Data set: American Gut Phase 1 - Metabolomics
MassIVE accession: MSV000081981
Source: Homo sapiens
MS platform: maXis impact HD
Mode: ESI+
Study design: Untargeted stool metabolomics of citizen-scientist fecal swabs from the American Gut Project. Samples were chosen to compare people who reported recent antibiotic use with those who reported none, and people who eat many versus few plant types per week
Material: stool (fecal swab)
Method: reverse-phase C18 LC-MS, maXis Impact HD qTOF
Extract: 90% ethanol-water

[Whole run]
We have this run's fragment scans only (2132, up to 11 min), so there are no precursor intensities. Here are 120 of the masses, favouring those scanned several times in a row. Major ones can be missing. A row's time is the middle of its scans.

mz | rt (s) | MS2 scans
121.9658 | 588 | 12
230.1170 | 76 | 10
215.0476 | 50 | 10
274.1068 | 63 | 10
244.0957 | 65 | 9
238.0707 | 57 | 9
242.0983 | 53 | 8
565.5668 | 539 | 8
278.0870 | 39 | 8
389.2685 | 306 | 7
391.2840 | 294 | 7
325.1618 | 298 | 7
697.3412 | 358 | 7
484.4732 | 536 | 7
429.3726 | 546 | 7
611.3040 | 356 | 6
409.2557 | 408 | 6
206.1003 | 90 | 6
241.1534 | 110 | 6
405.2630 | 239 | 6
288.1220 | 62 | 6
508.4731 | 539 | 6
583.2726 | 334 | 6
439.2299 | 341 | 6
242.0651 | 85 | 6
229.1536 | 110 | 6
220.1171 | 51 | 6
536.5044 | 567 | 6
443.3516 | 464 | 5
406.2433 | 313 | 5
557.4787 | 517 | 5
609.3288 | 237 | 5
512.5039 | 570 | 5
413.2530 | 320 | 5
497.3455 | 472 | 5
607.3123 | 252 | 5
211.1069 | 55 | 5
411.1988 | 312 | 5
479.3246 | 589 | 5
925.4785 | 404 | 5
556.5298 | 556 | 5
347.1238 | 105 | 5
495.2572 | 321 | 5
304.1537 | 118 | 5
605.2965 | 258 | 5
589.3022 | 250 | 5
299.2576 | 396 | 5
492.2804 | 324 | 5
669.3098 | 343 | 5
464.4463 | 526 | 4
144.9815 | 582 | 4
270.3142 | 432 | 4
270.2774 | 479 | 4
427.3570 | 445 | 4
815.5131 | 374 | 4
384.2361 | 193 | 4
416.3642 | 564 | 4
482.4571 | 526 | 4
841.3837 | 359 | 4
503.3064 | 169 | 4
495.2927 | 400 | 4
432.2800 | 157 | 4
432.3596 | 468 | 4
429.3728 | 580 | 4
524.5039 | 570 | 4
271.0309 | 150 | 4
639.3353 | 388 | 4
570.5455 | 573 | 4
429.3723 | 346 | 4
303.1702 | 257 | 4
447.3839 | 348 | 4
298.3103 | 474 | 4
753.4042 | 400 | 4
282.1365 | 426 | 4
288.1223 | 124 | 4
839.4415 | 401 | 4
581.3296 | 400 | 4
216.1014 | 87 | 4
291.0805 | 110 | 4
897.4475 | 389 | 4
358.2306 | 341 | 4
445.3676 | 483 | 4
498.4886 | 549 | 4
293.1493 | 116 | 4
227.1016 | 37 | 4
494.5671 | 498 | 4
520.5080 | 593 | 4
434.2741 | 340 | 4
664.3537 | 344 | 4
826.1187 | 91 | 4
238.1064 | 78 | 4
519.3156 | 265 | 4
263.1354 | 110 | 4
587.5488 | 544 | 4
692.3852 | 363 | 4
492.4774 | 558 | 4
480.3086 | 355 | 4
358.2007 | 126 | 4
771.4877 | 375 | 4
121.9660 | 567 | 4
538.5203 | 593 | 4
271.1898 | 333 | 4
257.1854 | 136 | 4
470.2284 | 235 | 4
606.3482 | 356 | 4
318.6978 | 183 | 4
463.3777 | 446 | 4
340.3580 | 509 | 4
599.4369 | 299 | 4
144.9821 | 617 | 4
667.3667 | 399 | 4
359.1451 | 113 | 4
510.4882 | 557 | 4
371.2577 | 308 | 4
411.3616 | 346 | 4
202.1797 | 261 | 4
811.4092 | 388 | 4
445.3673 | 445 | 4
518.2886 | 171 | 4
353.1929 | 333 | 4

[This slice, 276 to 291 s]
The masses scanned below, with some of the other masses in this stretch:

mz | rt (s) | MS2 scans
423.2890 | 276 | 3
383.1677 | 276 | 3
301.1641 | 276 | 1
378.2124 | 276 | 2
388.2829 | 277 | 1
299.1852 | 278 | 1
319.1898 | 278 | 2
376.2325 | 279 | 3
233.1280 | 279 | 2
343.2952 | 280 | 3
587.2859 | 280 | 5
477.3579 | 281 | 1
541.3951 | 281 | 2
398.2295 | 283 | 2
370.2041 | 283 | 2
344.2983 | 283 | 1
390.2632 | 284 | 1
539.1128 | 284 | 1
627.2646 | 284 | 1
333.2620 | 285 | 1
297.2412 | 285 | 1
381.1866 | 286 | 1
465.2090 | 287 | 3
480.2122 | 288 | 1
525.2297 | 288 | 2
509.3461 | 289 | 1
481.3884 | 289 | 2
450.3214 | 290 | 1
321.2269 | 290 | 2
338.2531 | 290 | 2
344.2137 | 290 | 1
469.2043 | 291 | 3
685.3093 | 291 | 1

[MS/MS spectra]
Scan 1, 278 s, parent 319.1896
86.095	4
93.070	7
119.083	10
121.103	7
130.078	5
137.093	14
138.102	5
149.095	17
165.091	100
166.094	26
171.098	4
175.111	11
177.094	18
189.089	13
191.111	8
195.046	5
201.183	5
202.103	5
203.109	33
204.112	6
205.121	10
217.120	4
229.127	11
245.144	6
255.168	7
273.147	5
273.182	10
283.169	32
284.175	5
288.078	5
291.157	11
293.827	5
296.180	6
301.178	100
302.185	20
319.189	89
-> Composition C19H27O4+; not identified further. This scan alone may not settle the call.

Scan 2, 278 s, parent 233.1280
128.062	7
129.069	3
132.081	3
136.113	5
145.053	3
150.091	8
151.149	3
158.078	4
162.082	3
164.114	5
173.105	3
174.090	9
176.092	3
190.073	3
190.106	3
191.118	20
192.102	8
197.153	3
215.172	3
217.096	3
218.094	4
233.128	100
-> Composition C13H17N2O2+; not identified further.
Annotated peaks:
128.062 = C10H8+•
129.069 = C10H9+
132.081 = C9H10N+
136.113 = C9H14N+ (loss of C4H3NO2)
150.091 = C9H12NO+ (loss of C4H5NO)
190.073 = C10H10N2O2+•
191.118 = C11H15N2O+ (loss of C2H2O)
192.102 = C11H14NO2+ (loss of C2H3N)
217.096 = C12H13N2O2+ (loss of CH4)
233.128 = C13H17N2O2+ precursor

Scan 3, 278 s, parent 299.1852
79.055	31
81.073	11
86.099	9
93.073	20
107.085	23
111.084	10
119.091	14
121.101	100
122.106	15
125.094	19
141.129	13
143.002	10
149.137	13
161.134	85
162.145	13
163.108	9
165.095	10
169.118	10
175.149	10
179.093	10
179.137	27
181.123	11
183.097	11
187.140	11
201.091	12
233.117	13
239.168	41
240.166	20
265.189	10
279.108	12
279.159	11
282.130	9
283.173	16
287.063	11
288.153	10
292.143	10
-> Tentative composition C16H27O5+. Some main peaks are unassigned, so the spectrum may be mixed.

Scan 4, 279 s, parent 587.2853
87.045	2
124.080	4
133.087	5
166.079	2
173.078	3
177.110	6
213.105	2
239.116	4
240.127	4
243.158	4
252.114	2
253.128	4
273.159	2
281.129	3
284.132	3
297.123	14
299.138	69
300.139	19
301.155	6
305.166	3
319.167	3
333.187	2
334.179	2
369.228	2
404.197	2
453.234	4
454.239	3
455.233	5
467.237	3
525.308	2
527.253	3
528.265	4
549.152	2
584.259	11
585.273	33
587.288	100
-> Ion C33H39N4O6+, likely [M+H]+ of C33H38N4O6; structure open.
Annotated peaks:
253.128 = C11H17N4O3+
297.123 = C17H17N2O3+
299.138 = C17H19N2O3+
301.155 = C17H21N2O3+
454.239 = C30H32NO3+
455.233 = C29H31N2O3+
587.288 = C33H39N4O6+ precursor
Ranked candidates for C33H38N4O6 [M+H]+:
CC=C1C(=Cc2[nH]c(C=c3[nH]c(=CC4=NC(=O)C(CC)=C4C)c(C)c3CCC(=O)O)c(CCC(=O)O)c2C)N=C(O)C1C: 0.21
C=Cc1c(CC2=NC(=O)C(CCC(=O)O)=C2C)[nH]c(Cc2[nH]c(CC3=NC(=O)C(CCC(=O)O)=C3C)c(C)c2CC)c1C: 0.04
not listed: 0.75

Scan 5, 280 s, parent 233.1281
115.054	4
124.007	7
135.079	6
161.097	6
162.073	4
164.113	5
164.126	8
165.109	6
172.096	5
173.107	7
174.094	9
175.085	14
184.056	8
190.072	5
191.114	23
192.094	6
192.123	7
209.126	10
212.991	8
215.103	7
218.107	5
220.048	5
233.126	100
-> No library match. Formula: undetermined. Neutral losses: C2H4O2 to 173.107. By mass alone: 173.107 C11H13N2+, 115.054 C9H7+.

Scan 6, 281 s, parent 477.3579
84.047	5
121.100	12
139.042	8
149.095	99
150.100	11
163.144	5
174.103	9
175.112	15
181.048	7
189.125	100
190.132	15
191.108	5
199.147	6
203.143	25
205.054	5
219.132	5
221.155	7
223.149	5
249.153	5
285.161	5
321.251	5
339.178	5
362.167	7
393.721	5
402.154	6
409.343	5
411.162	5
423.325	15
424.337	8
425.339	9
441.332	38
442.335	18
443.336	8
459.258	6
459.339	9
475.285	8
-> Tentative composition C29H49O5+. This scan alone may not settle the call.

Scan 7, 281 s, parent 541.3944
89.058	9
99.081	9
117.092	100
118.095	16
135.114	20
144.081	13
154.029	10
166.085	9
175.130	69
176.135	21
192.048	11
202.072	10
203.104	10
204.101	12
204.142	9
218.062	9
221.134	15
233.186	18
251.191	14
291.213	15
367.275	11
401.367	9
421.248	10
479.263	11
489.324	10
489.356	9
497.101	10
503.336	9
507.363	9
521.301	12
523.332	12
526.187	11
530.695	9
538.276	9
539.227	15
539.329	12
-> Likely PPG (9), CC(O)COC(C)COC(C)COC(C)COC(C)COC(C)COC(C)COC(C)COC(C)CO (C27H56O10, [M+H]+). Some main peaks are unassigned, so the spectrum may be mixed.

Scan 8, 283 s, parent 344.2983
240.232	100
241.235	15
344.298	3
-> Composition C19H39N2O3+; not identified further. Class: Carboxylic acids and derivatives. The selected precursor is its M+1 isotope peak.

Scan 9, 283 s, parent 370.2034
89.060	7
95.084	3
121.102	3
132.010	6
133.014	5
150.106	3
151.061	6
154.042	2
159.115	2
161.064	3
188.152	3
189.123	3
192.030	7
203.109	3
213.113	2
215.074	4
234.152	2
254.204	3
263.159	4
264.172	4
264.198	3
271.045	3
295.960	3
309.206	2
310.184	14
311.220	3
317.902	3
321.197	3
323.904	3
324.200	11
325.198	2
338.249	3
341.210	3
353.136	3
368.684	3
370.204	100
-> Tentative composition C19H32NO4S+. This scan alone may not settle the call.

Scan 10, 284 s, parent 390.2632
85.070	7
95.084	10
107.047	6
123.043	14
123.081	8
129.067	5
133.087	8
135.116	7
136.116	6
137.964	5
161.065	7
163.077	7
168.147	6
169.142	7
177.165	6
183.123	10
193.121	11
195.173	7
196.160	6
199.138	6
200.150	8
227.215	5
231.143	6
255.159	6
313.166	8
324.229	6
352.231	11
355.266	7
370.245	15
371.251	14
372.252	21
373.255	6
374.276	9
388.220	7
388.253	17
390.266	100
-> Composition C23H36NO4+; not identified further.

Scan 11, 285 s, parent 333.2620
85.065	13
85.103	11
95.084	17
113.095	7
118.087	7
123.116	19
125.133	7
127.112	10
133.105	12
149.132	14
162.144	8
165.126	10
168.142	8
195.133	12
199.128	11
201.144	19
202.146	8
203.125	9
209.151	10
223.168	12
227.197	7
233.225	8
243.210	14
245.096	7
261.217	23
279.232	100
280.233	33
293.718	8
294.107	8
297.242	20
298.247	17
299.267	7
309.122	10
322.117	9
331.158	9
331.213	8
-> Composition C18H37O5+; not identified further. This scan alone may not settle the call.
Annotated peaks:
85.065 = C5H9O+
123.116 = C9H15+
125.133 = C9H17+
127.112 = C8H15O+
149.132 = C11H17+
165.126 = C11H17O+
233.225 = C17H29+
243.210 = C18H27+
279.232 = C18H31O2+ (loss of 3 H2O)
297.242 = C18H33O3+ (loss of 2 H2O)
Ranked candidates for C18H36O5 [M+H]+:
Isophloionolic acid, O=C(O)CCCCCCCC(O)C(O)CCCCCCCCO: 0.13
9,10,12-trihydroxyoctadecanoic acid, CCCCCCC(O)CC(O)C(O)CCCCCCCC(=O)O: 0.08
9,10,13-trihydroxystearic acid, CCCCCC(O)CCC(O)C(O)CCCCCCCC(=O)O: 0.06
not listed: 0.73

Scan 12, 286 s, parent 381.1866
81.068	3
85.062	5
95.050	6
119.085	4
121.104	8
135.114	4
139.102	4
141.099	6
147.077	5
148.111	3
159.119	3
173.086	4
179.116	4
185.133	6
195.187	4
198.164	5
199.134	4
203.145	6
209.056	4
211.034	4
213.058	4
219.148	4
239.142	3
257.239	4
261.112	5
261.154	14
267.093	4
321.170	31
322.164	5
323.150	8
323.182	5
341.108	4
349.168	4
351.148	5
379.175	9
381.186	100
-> Tentative composition C18H30NaO7+. This scan alone may not settle the call.

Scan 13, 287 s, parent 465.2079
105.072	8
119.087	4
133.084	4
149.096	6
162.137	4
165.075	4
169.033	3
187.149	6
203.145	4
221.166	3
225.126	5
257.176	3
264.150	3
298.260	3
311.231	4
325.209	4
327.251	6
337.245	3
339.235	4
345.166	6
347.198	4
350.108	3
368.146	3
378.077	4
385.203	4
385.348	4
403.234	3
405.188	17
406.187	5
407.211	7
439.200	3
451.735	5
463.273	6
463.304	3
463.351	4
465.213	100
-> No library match. Formula: undetermined. Neutral losses: C2H4O2 to 405.188. By mass alone: 149.096 C10H13O+.

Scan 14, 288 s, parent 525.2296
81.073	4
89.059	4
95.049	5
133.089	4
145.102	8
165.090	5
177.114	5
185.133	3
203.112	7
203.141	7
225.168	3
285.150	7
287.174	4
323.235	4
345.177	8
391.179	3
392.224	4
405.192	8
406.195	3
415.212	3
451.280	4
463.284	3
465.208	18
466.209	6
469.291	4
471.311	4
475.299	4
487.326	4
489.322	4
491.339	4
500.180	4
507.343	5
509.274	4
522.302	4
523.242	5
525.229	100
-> Tentative composition C24H38NaO11+. This scan alone may not settle the call.

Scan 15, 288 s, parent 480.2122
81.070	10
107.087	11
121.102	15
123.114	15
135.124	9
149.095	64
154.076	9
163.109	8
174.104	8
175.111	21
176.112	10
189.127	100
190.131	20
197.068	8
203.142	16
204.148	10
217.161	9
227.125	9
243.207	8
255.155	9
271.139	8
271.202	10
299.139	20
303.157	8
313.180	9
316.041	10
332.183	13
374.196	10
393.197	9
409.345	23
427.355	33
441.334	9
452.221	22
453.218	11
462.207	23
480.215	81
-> Tentative composition C26H30N3O6+. This scan alone may not settle the call.
Annotated peaks:
81.070 = C6H9+
149.095 = C8H11N3+•
175.111 = C12H15O+
189.127 = C13H17O+
203.142 = C14H19O+
299.139 = C17H19N2O3+
313.180 = C20H25O3+
480.215 = C26H30N3O6+ precursor

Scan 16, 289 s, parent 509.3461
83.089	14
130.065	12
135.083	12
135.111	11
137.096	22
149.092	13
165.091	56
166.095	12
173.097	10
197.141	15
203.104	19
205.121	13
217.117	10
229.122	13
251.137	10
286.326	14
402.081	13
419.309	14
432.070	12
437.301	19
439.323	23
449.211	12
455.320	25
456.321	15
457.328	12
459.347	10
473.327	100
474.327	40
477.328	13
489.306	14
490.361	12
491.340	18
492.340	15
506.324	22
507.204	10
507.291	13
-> Composition C29H49O7+; not identified further.

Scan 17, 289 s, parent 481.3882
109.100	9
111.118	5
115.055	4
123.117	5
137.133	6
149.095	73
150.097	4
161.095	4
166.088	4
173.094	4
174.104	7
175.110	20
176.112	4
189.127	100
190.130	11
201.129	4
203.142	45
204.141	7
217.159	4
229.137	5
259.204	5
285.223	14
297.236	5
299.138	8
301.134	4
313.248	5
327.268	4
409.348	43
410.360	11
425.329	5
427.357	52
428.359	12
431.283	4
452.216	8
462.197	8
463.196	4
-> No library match. Formula candidates: C29H53O5+ 0.70. Top candidate: [M+H]+ of C29H52O5. Assuming C29H53O5+: assigned product ions: 427.357 C29H47O2+, 259.204 C18H27O+, 203.142 C14H19O+, 189.127 C13H17O+, 149.095 C10H13O+, 137.133 C10H17+, 123.117 C9H15+, 115.055 C9H7+, 109.100 C8H13+. Neutral losses: 3 H2O to 427.357.

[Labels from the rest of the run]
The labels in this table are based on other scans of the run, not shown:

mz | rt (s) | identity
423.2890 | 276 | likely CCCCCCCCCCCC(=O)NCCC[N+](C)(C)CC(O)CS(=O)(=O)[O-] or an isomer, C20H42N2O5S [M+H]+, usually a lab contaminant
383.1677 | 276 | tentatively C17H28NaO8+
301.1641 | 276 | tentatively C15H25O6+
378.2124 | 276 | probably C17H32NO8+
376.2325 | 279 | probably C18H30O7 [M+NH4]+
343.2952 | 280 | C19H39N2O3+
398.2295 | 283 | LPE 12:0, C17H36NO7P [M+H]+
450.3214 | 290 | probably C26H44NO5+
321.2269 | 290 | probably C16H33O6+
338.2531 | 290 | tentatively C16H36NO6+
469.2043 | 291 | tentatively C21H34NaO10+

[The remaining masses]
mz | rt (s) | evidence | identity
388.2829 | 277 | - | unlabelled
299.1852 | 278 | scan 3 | tentatively C16H27O5+ (the spectrum may be mixed)
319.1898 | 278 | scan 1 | probably C19H27O4+
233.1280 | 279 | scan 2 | C13H17N2O2+
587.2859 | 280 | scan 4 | probably C33H38N4O6 [M+H]+
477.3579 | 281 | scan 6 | tentatively C29H49O5+
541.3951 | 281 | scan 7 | likely PPG (9), C27H56O10 [M+H]+ (the spectrum may be mixed), usually a lab contaminant
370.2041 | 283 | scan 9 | tentatively C19H32NO4S+
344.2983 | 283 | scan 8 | perhaps an isotope peak of C19H39N2O3+
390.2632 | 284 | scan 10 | probably C23H36NO4+
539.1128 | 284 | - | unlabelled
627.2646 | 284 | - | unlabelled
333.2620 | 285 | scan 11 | probably C18H37O5+
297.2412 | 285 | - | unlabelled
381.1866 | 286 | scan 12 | tentatively C18H30NaO7+
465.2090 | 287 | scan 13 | unlabelled
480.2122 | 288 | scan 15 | tentatively C26H30N3O6+
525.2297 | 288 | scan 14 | tentatively C24H38NaO11+
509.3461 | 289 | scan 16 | probably C29H49O7+
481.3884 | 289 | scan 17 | unlabelled
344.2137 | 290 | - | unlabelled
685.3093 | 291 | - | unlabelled